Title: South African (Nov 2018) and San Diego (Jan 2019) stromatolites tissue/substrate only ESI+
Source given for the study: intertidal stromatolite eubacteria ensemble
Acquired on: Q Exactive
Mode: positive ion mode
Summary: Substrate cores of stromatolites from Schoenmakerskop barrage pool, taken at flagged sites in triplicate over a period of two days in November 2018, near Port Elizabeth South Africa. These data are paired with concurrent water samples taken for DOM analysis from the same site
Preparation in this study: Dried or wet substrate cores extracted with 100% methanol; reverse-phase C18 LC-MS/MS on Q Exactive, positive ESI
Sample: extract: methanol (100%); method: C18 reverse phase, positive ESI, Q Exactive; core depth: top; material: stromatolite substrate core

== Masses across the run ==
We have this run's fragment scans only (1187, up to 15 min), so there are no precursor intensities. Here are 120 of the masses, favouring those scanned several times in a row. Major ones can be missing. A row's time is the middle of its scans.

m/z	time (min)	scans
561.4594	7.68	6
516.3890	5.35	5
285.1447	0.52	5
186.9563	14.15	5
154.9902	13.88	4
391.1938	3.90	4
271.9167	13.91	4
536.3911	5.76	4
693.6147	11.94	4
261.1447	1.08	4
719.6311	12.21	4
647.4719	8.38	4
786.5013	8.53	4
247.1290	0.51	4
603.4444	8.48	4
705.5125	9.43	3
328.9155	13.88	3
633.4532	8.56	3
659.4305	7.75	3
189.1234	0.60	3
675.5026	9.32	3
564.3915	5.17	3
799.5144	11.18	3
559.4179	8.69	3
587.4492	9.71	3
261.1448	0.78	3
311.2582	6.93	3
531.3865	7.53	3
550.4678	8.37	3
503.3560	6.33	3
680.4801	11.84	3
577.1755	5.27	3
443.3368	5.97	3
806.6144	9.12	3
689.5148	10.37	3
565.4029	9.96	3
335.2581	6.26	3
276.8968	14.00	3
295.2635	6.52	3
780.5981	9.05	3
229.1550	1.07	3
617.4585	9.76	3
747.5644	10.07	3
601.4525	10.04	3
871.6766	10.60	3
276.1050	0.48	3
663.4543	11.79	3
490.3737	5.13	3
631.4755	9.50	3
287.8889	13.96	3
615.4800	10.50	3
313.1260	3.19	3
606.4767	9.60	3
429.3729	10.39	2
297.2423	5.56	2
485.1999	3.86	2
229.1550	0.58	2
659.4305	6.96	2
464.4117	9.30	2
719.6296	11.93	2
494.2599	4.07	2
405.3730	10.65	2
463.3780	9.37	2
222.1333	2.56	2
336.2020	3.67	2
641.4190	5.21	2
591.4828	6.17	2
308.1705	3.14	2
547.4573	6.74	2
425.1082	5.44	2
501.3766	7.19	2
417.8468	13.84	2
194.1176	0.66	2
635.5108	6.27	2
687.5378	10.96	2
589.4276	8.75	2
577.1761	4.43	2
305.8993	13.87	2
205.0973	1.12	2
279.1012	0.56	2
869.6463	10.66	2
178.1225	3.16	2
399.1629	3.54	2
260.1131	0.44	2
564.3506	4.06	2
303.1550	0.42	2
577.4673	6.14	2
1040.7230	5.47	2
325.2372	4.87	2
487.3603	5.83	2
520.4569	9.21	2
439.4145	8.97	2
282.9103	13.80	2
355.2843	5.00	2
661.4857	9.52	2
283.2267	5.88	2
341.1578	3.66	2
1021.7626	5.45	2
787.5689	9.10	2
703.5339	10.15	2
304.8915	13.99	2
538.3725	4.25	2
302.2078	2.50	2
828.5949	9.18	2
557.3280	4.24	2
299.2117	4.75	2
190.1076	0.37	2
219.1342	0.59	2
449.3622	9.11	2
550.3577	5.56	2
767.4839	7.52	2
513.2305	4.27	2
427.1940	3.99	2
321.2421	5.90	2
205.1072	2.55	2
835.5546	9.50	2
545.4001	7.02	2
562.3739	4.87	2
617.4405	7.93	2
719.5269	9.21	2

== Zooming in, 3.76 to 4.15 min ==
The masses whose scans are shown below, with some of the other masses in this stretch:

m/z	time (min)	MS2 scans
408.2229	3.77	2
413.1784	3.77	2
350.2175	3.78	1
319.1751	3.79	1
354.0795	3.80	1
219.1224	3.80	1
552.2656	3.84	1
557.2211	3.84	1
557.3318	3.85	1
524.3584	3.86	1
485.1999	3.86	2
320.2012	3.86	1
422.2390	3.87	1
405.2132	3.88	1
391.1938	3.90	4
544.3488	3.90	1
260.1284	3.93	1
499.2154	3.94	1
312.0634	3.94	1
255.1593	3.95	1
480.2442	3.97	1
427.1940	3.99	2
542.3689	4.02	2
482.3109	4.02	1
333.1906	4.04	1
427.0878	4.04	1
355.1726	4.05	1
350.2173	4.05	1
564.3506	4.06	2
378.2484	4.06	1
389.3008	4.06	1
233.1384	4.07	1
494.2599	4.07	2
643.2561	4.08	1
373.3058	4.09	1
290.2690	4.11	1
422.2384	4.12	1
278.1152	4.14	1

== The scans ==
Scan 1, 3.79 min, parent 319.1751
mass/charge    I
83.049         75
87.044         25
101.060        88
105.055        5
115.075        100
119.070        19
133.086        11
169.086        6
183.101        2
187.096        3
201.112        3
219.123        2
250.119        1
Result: Ion C15H27O7+, likely [M+H]+ of C15H26O7; structure open.
Peak formulas, by exact mass: 83.049: C5H7O+; 87.044: C4H7O2+; 101.060: C5H9O2+; 105.055: C4H9O3+; 115.075: C6H11O2+; 119.070: C5H11O3+; 133.086: C6H13O3+ loss of C9H14O4; 169.086: C9H13O3+ loss of C6H14O4

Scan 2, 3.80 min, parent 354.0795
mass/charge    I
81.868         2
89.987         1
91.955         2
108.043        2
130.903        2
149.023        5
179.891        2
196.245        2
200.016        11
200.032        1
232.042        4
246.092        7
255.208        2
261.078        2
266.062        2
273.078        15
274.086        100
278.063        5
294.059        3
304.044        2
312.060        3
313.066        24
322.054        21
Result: Best ion formula, uncertain: C19H16NO4S+.
Peak formulas, by exact mass: 149.023: C8H5O3+; 200.016: C11H6NOS+ loss of C8H10O3; 246.092: C17H12NO+ loss of C2H4O3S; 273.078: C18H11NO2+•; 274.086: C18H12NO2+ loss of CH4O2S; 278.063: C17H12NOS+ loss of C2H4O3; 322.054: C18H12NO3S+ loss of CH4O

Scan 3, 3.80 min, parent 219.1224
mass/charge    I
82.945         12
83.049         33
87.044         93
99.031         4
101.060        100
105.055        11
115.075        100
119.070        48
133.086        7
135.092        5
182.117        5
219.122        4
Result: Ion C10H19O5+, likely [M+H]+ of C10H18O5; structure open.
Peak formulas, by exact mass: 83.049: C5H7O+ loss of C5H12O4; 87.044: C4H7O2+ loss of C6H12O3; 101.060: C5H9O2+ loss of C5H10O3; 105.055: C4H9O3+ loss of C6H10O2; 115.075: C6H11O2+ loss of C4H8O3; 119.070: C5H11O3+ loss of C5H8O2; 133.086: C6H13O3+ loss of C4H6O2; 219.122: C10H19O5+ (precursor)
Chance of each structure for C10H18O5 [M+H]+: 13% 3-(3-hydroxypentanoyloxy)pentanoic acid, CCC(O)CC(=O)OC(CC)CC(=O)O; 12% 3-(3-hydroxyhexanoyloxy)butanoic acid, CCCC(O)CC(=O)OC(C)CC(=O)O; 75% something else

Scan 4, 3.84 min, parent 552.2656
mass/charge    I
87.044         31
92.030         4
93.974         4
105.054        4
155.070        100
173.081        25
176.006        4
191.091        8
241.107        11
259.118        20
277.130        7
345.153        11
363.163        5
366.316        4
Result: [M+NH4]+ of C24H38O13, probably CC(O)CC(=O)OC(C)CC(=O)OC(C)CC(=O)OC(C)CC(=O)OC(C)CC(=O)OC(C)CC(=O)O.
Peak formulas, by exact mass: 87.044: C4H7O2+; 105.054: C4H9O3+; 155.070: C8H11O3+; 173.081: C8H13O4+; 191.091: C8H15O5+; 241.107: C12H17O5+; 259.118: C12H19O6+; 345.153: C16H25O8+
Chance of each structure for C24H38O13 [M+NH4]+: 76% CC(O)CC(=O)OC(C)CC(=O)OC(C)CC(=O)OC(C)CC(=O)OC(C)CC(=O)OC(C)CC(=O)O; 24% something else

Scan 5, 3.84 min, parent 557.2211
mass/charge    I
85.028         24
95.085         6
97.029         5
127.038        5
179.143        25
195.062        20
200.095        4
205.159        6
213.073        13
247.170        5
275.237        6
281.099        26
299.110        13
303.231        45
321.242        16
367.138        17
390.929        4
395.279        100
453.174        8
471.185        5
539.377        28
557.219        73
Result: Comes out with scan 4, and the two masses fit one molecule, C24H38O13, as [M+NH4]+ there and [M+Na]+ here. That would make the ion C24H38NaO13+.
Peak formulas, by exact mass: 85.028: C4H5O2+; 95.085: C7H11+; 97.029: C5H5O2+; 127.038: C6H7O3+; 179.143: C12H19O+; 195.062: C8H12NaO4+; 205.159: C14H21O+; 213.073: C8H14NaO5+; 275.237: C19H31O+; 281.099: C12H18NaO6+; 299.110: C12H20NaO7+; 303.231: C20H31O2+; 321.242: C20H33O3+; 367.138: C18H23O8+; 557.219: C24H38NaO13+ (precursor)

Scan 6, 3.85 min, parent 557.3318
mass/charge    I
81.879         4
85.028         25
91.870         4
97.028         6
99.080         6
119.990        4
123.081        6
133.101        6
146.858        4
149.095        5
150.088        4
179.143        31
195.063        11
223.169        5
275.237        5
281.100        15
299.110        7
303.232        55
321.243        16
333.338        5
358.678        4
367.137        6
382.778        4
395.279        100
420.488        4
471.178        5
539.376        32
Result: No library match. No confident formula. Losses from the precursor: C6H10O5 to 395.279. By mass alone: 133.101 C10H13+, 123.081 C8H11O+, 99.080 C6H11O+, 97.028 C5H5O2+, 85.028 C4H5O2+.

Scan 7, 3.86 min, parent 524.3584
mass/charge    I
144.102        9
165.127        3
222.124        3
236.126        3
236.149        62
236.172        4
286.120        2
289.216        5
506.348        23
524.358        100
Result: Best ion formula, uncertain: C29H50NO7+.
Peak formulas, by exact mass: 144.102: C7H14NO2+; 165.127: C11H17O+; 236.149: C10H22NO5+; 289.216: C19H29O2+; 506.348: C29H48NO6+ loss of H2O; 524.358: C29H50NO7+ (precursor)

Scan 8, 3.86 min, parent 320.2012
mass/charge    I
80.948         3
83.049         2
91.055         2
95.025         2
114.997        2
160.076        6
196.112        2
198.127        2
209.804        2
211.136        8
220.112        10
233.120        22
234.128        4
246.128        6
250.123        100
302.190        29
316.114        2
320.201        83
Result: Best ion formula, uncertain: C22H26NO+.
Peak formulas, by exact mass: 160.076: C10H10NO+ loss of C12H16; 220.112: C16H14N+ loss of C6H12O; 233.120: C17H15N+•; 246.128: C18H16N+ loss of C4H10O; 250.123: C17H16NO+ loss of C5H10; 302.190: C22H24N+ loss of H2O; 320.201: C22H26NO+ (precursor)

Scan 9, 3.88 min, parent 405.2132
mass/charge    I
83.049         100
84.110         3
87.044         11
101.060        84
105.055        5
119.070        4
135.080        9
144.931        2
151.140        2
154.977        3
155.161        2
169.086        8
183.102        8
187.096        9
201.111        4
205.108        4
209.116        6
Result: Ion C19H33O9+, likely [M+H]+ of C19H32O9; structure open.
Peak formulas, by exact mass: 83.049: C5H7O+; 87.044: C4H7O2+; 101.060: C5H9O2+; 105.055: C4H9O3+; 119.070: C5H11O3+; 135.080: C9H11O+; 169.086: C9H13O3+; 183.102: C10H15O3+; 187.096: C9H15O4+; 201.111: C10H17O4+; 205.108: C9H17O5+; 209.116: C12H17O3+ loss of C7H16O6

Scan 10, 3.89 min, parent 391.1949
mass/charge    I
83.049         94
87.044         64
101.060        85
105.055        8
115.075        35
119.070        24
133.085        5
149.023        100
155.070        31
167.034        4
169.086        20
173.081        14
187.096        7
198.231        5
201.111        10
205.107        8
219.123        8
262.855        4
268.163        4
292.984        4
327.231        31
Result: Ion C18H31O9+, likely [M+H]+ of C18H30O9; structure open. Class: Carboxylic acids and derivatives.
Peak formulas, by exact mass: 83.049: C5H7O+; 87.044: C4H7O2+; 101.060: C5H9O2+; 105.055: C4H9O3+; 115.075: C6H11O2+; 119.070: C5H11O3+; 133.085: C6H13O3+; 149.023: C8H5O3+; 155.070: C8H11O3+; 167.034: C8H7O4+; 169.086: C9H13O3+; 173.081: C8H13O4+; 187.096: C9H15O4+; 205.107: C9H17O5+ loss of C9H14O4; 219.123: C10H19O5+ loss of C8H12O4

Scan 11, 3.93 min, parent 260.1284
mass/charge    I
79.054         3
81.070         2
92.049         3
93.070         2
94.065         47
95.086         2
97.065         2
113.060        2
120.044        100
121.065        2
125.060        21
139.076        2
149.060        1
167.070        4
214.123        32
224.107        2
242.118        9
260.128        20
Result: Ion C15H18NO3+, likely [M+H]+ of C15H17NO3; structure open.
Peak formulas, by exact mass: 94.065: C6H8N+ loss of C9H10O3; 120.044: C7H6NO+ loss of C8H12O2; 125.060: C7H9O2+ loss of C8H9NO; 214.123: C14H16NO+ loss of CH2O2; 242.118: C15H16NO2+ loss of H2O; 260.128: C15H18NO3+ (precursor)

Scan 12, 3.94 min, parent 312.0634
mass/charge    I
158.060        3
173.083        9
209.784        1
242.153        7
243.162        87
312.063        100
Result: Composition C18H11NNaO3+; not identified further. This ion alone may not settle the call.

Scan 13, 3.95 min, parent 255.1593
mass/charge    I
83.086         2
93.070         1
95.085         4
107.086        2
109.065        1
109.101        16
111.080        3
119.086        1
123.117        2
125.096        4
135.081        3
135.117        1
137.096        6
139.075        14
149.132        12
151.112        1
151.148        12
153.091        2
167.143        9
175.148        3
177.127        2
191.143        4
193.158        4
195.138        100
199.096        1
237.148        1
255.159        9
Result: Composition C14H23O4+; not identified further.
Peak formulas, by exact mass: 95.085: C7H11+ loss of C7H12O4; 109.101: C8H13+ loss of C6H10O4; 125.096: C8H13O+ loss of C6H10O3; 137.096: C9H13O+ loss of C5H10O3; 139.075: C8H11O2+ loss of C6H12O2; 149.132: C11H17+ loss of C3H6O4; 151.148: C11H19+ loss of C3H4O4; 167.143: C11H19O+ loss of C3H4O3; 193.158: C13H21O+ loss of CH2O3; 195.138: C12H19O2+ loss of C2H4O2; 255.159: C14H23O4+ (precursor)

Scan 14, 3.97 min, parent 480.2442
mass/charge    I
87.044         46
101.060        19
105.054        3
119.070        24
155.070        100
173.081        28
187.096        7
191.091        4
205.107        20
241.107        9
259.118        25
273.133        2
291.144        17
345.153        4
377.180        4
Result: Ion C21H38NO11+, likely [M+NH4]+ of C21H34O11; structure open. Class: Carboxylic acids and derivatives.
Peak formulas, by exact mass: 87.044: C4H7O2+; 101.060: C5H9O2+; 119.070: C5H11O3+; 155.070: C8H11O3+; 173.081: C8H13O4+; 187.096: C9H15O4+; 205.107: C9H17O5+; 241.107: C12H17O5+; 259.118: C12H19O6+; 291.144: C13H23O7+ loss of C8H15NO4; 377.180: C17H29O9+ loss of C4H9NO2
Chance of each structure for C21H34O11 [M+NH4]+: 18% COC(=O)CC(C)OC(=O)CC(C)OC(=O)CC(C)OC(=O)CC(C)OC(=O)CC(C)O (in silico); 82% something else

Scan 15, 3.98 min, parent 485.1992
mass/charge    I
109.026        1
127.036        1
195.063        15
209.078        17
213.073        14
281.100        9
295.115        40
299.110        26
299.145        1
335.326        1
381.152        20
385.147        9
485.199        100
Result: Ion C21H34NaO11+, likely [M+Na]+ of C21H34O11; structure open.
Peak formulas, by exact mass: 195.063: C8H12NaO4+; 209.078: C9H14NaO4+; 213.073: C8H14NaO5+; 281.100: C12H18NaO6+; 295.115: C13H20NaO6+ loss of C8H14O5; 299.110: C12H20NaO7+ loss of C9H14O4; 381.152: C17H26NaO8+ loss of C4H8O3; 385.147: C16H26NaO9+ loss of C5H8O2; 485.199: C21H34NaO11+ (precursor)
Chance of each structure for C21H34O11 [M+Na]+: 23% COC(=O)CC(C)OC(=O)CC(C)OC(=O)CC(C)OC(=O)CC(C)OC(=O)CC(C)O (in silico); 77% something else

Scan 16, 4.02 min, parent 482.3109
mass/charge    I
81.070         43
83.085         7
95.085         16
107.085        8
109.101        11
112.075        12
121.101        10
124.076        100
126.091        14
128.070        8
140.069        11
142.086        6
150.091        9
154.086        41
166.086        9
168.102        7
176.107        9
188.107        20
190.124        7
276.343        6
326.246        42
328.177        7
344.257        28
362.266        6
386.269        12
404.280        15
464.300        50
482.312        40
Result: Composition C26H44NO7+; not identified further.
Peak formulas, by exact mass: 81.070: C6H9+; 83.085: C6H11+; 95.085: C7H11+; 107.085: C8H11+; 109.101: C8H13+; 112.075: C6H10NO+; 121.101: C9H13+; 124.076: C7H10NO+; 126.091: C7H12NO+; 128.070: C6H10NO2+; 142.086: C7H12NO2+; 150.091: C9H12NO+; 154.086: C8H12NO2+; 166.086: C9H12NO2+; 168.102: C9H14NO2+; 176.107: C11H14NO+; 188.107: C12H14NO+; 344.257: C22H34NO2+ loss of C4H10O5; 386.269: C24H36NO3+; 404.280: C24H38NO4+ loss of C2H6O3; 464.300: C26H42NO6+ loss of H2O; 482.312: C26H44NO7+ (precursor)

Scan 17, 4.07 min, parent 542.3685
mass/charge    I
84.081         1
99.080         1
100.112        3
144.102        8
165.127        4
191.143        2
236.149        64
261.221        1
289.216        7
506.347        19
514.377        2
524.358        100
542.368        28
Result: Best ion formula, uncertain: C29H52NO8+.
Peak formulas, by exact mass: 144.102: C7H14NO2+; 236.149: C10H22NO5+; 289.216: C19H29O2+; 506.347: C29H48NO6+ loss of 2 H2O; 524.358: C29H50NO7+ loss of H2O; 542.368: C29H52NO8+ (precursor)

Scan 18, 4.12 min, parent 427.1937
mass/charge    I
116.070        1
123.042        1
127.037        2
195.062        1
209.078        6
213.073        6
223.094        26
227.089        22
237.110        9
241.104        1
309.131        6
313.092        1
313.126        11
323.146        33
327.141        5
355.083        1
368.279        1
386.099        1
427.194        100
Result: Ion C19H32NaO9+, likely [M+Na]+ of C19H32O9; structure open.
Peak formulas, by exact mass: 127.037: C4H8NaO3+; 209.078: C9H14NaO4+; 213.073: C8H14NaO5+; 223.094: C10H16NaO4+; 227.089: C9H16NaO5+; 237.110: C11H18NaO4+ loss of C8H14O5; 309.131: C14H22NaO6+ loss of C5H10O3; 313.126: C13H22NaO7+ loss of C6H10O2; 323.146: C15H24NaO6+ loss of C4H8O3; 327.141: C14H24NaO7+ loss of C5H8O2; 427.194: C19H32NaO9+ (precursor)

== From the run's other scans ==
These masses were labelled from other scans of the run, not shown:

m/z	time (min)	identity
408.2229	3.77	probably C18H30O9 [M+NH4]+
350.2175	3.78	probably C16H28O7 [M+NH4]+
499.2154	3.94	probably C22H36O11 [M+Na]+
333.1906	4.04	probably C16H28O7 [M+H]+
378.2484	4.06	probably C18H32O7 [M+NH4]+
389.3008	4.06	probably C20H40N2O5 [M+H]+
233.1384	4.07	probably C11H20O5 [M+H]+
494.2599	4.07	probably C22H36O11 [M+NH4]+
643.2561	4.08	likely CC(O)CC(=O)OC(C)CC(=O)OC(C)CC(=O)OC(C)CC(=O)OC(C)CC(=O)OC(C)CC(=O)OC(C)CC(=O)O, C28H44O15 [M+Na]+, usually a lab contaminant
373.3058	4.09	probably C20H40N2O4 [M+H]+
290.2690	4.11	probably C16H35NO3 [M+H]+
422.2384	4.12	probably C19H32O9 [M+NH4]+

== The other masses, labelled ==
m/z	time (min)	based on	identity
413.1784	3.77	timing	probably [M+Na]+ of the molecule that gives 408.2229 (C18H30O9)
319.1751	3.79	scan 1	probably C15H26O7 [M+H]+
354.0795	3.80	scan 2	tentatively C19H16NO4S+
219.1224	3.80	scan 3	probably C10H18O5 [M+H]+
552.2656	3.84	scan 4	likely CC(O)CC(=O)OC(C)CC(=O)OC(C)CC(=O)OC(C)CC(=O)OC(C)CC(=O)OC(C)CC(=O)O, C24H38O13 [M+NH4]+, usually a lab contaminant
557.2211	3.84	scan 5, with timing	probably [M+Na]+ of the molecule that gives 552.2656 (C24H38O13), usually a lab contaminant
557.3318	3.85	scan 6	unlabelled
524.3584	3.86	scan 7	tentatively C29H50NO7+
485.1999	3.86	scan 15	probably C21H34O11 [M+Na]+
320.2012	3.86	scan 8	tentatively C22H26NO+
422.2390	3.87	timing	probably [M+NH4]+ of the molecule that gives 405.2132 (C19H32O9)
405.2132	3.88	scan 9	probably C19H32O9 [M+H]+
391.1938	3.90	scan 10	probably C18H30O9 [M+H]+
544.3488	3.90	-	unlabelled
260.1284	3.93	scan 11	probably C15H17NO3 [M+H]+
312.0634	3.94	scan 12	probably C18H11NNaO3+
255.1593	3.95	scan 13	C14H23O4+
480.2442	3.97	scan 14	probably C21H34O11 [M+NH4]+
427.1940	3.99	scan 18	probably C19H32O9 [M+Na]+
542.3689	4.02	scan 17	tentatively C29H52NO8+
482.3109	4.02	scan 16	C26H44NO7+
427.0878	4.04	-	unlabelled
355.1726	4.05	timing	probably [M+Na]+ of the molecule that gives 333.1906 (C16H28O7)
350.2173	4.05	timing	probably [M+NH4]+ of the molecule that gives 333.1906 (C16H28O7)
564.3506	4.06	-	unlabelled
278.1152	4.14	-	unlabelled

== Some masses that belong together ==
- At 3.77 min, 2 masses probably come from one molecule, C18H30O9: 408.2229 [M+NH4]+ and 413.1784 [M+Na]+.
- At 3.84 min, 2 masses probably come from one molecule, likely CC(O)CC(=O)OC(C)CC(=O)OC(C)CC(=O)OC(C)CC(=O)OC(C)CC(=O)OC(C)CC(=O)O (C24H38O13), usually a lab contaminant: 552.2656 [M+NH4]+ and 557.2211 [M+Na]+.
- At 3.88 min, 2 masses probably come from one molecule, C19H32O9: 405.2132 [M+H]+ and 422.2390 [M+NH4]+.
- At 4.04 min, 3 masses probably come from one molecule, C16H28O7: 333.1906 [M+H]+, 355.1726 [M+Na]+ and 350.2173 [M+NH4]+.